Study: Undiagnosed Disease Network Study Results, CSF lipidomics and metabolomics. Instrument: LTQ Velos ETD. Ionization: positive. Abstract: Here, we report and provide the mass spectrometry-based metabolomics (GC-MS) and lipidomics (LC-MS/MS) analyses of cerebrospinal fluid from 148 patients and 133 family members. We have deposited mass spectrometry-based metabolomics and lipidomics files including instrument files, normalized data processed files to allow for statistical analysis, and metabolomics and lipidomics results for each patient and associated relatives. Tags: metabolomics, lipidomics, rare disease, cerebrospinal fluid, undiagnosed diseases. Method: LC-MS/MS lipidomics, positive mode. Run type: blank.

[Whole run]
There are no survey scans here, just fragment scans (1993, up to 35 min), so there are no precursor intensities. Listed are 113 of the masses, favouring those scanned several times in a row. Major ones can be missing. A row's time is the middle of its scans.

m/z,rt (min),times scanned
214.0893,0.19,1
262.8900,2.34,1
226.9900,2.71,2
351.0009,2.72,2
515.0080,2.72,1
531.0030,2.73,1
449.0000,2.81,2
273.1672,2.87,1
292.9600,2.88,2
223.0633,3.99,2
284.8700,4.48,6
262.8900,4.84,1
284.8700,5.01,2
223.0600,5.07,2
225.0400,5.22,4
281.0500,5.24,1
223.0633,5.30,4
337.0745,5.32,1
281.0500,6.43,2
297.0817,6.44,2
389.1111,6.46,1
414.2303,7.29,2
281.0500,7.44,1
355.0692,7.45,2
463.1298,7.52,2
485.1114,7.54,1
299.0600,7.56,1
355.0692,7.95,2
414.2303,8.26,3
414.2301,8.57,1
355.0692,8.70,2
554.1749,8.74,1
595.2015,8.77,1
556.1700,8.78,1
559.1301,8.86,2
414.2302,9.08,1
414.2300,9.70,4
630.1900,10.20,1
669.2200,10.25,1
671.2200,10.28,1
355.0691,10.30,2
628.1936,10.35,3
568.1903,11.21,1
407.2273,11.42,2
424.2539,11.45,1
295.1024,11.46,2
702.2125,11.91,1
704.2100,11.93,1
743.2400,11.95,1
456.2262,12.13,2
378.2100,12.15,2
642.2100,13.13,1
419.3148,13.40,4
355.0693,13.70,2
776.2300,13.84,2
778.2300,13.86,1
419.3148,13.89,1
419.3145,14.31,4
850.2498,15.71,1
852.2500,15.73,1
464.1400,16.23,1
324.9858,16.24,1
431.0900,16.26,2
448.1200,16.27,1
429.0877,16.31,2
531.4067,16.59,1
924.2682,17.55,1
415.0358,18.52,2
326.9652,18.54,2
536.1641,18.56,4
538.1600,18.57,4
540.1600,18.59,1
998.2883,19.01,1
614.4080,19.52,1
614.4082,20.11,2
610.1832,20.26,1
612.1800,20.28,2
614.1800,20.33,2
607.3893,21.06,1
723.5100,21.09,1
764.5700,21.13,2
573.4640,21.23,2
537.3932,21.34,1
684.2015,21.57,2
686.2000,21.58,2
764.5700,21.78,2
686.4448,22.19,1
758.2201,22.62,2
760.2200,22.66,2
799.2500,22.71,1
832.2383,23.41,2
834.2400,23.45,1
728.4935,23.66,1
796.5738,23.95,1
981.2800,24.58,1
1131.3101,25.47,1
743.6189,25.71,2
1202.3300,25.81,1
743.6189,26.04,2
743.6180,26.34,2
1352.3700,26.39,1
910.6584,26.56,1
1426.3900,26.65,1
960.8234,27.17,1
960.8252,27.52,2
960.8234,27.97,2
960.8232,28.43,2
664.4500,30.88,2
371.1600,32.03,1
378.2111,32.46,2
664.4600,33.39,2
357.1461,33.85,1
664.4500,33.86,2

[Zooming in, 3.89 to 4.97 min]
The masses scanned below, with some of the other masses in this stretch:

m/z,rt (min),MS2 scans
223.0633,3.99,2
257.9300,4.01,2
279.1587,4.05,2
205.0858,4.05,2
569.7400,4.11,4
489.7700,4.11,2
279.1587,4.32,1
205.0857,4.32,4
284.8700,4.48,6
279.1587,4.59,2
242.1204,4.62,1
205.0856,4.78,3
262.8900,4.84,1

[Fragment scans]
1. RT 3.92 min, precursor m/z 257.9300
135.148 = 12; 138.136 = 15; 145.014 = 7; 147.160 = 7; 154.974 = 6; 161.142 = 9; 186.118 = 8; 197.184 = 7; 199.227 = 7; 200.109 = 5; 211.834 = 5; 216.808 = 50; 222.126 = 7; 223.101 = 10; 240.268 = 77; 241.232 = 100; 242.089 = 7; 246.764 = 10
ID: Not annotated.

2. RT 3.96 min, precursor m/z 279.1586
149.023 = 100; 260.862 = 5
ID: Ion C16H23O4+, likely [M+H]+ of C16H22O4; structure open.
Peak assignments:
  149.023: C8H5O3+
Chance of each structure for C16H22O4 [M+H]+:
  Diisobutyl phthalate, CC(C)COC(=O)c1ccccc1C(=O)OCC(C)C: 20%
  Dibutyl phthalate, CCCCOC(=O)c1ccccc1C(=O)OCCCC: 7%
  Octyl hydrogen phthalate, CCCCCCCCOC(=O)c1ccccc1C(=O)O: 5%
  other: 68%

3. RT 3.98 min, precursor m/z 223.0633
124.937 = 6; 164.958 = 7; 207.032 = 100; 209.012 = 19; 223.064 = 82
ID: Likely siloxane background ion.

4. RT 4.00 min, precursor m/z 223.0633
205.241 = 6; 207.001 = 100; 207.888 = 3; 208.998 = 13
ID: Likely siloxane background ion. A better scan would help confirm this.

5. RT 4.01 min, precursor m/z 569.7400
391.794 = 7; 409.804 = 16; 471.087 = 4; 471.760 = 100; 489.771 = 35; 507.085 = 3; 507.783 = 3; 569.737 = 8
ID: Likely inorganic or metal-containing ion.

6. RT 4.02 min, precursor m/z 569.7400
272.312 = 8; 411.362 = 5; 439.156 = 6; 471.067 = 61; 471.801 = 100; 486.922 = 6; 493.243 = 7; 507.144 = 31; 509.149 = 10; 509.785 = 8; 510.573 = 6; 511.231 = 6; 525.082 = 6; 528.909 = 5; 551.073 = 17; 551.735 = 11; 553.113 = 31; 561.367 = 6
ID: Likely inorganic or metal-containing ion. A better scan would help confirm this.

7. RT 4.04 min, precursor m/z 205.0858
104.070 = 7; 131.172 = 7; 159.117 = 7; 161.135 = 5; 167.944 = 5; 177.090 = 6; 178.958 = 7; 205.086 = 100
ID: Best ion formula, uncertain: C12H13O3+. A better scan would help confirm this.

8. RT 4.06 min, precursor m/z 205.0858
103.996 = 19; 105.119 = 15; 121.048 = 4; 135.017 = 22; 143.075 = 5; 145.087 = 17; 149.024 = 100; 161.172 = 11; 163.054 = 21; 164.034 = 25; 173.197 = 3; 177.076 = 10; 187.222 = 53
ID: Best ion formula, uncertain: C12H13O3+. Some main peaks are unassigned, so the spectrum may be mixed.

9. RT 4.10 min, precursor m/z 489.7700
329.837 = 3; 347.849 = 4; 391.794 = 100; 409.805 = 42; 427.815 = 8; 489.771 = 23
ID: Likely inorganic or metal-containing ion.

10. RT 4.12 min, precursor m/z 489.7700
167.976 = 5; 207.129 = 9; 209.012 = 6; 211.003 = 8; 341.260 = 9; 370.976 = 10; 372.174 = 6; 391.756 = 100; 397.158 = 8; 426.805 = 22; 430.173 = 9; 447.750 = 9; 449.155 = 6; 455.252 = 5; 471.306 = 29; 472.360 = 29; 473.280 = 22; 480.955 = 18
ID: Likely inorganic or metal-containing ion. A better scan would help confirm this.

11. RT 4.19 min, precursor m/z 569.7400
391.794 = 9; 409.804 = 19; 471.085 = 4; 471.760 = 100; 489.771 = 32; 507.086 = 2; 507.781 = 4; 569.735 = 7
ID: Likely inorganic or metal-containing ion.

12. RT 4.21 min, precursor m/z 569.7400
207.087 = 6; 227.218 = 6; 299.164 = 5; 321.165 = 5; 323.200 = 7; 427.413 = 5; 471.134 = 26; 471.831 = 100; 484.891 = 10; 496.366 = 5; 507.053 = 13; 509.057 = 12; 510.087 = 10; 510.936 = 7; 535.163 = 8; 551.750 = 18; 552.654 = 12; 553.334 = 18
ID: Likely inorganic or metal-containing ion. A better scan would help confirm this.

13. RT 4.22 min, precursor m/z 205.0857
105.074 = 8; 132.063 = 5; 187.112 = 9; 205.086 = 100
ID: Best ion formula, uncertain: C12H13O3+. A better scan would help confirm this.

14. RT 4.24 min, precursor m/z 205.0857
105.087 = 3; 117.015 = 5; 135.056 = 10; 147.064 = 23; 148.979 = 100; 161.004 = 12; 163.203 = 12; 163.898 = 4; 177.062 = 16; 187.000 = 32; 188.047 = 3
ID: Best ion formula, uncertain: C12H13O3+. A better scan would help confirm this. Some main peaks are unassigned, so the spectrum may be mixed.

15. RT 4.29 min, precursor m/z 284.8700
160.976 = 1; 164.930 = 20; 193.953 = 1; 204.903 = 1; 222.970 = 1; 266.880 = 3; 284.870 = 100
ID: Likely inorganic or metal-containing ion.

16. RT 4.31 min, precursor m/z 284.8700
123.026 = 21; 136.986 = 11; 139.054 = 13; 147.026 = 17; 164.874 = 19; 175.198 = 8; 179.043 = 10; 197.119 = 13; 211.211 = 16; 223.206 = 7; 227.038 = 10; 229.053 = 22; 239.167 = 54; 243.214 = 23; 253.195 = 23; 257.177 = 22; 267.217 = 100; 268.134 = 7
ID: Likely inorganic or metal-containing ion. A better scan would help confirm this.

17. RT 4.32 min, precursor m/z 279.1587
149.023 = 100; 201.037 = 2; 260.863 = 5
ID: Ion C16H23O4+, likely [M+H]+ of C16H22O4; structure open.
Peak assignments:
  149.023: C8H5O3+
Chance of each structure for C16H22O4 [M+H]+:
  Dibutyl phthalate, CCCCOC(=O)c1ccccc1C(=O)OCCCC: 26%
  Diisobutyl phthalate, CC(C)COC(=O)c1ccccc1C(=O)OCC(C)C: 7%
  Octyl hydrogen phthalate, CCCCCCCCOC(=O)c1ccccc1C(=O)O: 5%
  other: 62%

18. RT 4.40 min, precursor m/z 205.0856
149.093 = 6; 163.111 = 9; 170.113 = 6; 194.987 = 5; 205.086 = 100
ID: Best ion formula, uncertain: C12H13O3+. A better scan would help confirm this.

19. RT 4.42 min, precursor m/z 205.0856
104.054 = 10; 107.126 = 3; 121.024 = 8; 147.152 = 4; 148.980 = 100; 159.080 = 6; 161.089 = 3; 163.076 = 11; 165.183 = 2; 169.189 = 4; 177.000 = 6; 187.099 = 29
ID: Best ion formula, uncertain: C12H13O3+. A better scan would help confirm this. Some main peaks are unassigned, so the spectrum may be mixed.

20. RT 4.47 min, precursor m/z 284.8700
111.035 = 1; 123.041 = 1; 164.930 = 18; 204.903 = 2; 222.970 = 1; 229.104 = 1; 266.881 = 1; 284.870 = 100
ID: Likely inorganic or metal-containing ion.

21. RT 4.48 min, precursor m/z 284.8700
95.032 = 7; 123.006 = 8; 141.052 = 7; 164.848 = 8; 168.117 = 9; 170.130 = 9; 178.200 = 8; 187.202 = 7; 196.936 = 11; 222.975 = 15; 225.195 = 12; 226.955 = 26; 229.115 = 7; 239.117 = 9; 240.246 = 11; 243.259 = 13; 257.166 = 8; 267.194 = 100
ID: Likely inorganic or metal-containing ion. A better scan would help confirm this.

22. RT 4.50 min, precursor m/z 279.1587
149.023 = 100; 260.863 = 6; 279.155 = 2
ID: Ion C16H23O4+, likely [M+H]+ of C16H22O4; structure open. Likely class: Benzene and substituted derivatives.
Peak assignments:
  149.023: C8H5O3+
Chance of each structure for C16H22O4 [M+H]+:
  Dibutyl phthalate, CCCCOC(=O)c1ccccc1C(=O)OCCCC: 26%
  Diisobutyl phthalate, CC(C)COC(=O)c1ccccc1C(=O)OCC(C)C: 6%
  Octyl hydrogen phthalate, CCCCCCCCOC(=O)c1ccccc1C(=O)O: 5%
  other: 63%

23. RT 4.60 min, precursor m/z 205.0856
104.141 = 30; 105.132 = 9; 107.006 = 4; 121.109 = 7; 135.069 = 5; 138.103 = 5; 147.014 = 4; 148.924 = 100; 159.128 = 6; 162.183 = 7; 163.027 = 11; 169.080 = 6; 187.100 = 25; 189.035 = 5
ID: Best ion formula, uncertain: C12H13O3+. A better scan would help confirm this. Some main peaks are unassigned, so the spectrum may be mixed.

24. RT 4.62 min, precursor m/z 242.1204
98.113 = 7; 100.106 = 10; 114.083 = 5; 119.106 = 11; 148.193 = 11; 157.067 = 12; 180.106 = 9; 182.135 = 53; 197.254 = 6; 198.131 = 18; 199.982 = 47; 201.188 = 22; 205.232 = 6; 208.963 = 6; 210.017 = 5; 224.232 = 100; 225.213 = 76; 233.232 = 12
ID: Neutral losses: CO2 to 198.131.

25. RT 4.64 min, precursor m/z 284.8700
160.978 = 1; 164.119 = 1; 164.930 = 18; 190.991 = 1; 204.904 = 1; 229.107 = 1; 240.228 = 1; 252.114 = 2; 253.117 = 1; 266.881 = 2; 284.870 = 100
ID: Likely inorganic or metal-containing ion.

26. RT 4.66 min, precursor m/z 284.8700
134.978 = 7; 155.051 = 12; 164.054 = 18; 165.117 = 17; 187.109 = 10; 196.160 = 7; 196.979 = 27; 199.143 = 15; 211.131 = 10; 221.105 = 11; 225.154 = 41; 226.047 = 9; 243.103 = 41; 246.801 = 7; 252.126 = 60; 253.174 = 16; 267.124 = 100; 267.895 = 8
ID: Likely inorganic or metal-containing ion. A better scan would help confirm this.

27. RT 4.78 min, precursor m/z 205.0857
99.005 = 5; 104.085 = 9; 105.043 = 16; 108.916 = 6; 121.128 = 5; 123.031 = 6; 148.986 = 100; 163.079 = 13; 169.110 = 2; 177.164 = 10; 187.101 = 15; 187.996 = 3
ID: Best ion formula, uncertain: C12H13O3+. A better scan would help confirm this. Some main peaks are unassigned, so the spectrum may be mixed.

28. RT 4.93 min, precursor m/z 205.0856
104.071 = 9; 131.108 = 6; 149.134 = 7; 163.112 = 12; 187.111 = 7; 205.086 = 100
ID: Best ion formula, uncertain: C12H13O3+. A better scan would help confirm this.

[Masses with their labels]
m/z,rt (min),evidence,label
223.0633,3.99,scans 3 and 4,probably a siloxane background ion
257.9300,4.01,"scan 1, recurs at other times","unknown (perhaps background, or a peak's tail)"
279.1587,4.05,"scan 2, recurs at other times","probably C16H22O4 [M+H]+ (perhaps background, or a peak's tail)"
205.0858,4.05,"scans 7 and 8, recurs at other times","tentatively C12H13O3+ (perhaps background, or a peak's tail)"
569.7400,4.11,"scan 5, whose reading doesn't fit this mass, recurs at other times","unknown (perhaps background, or a peak's tail)"
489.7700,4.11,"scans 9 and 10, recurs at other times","probably an inorganic or metal-containing ion (perhaps background, or a peak's tail)"
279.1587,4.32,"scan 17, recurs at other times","probably C16H22O4 [M+H]+ (perhaps background, or a peak's tail)"
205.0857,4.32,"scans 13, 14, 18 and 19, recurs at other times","tentatively C12H13O3+ (perhaps background, or a peak's tail)"
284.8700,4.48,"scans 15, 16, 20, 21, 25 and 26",probably an inorganic or metal-containing ion
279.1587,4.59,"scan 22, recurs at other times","probably C16H22O4 [M+H]+ (perhaps background, or a peak's tail)"
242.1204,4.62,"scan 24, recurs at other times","unknown (perhaps background, or a peak's tail)"
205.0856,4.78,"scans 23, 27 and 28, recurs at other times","tentatively C12H13O3+ (the spectrum may be mixed) (perhaps background, or a peak's tail)"
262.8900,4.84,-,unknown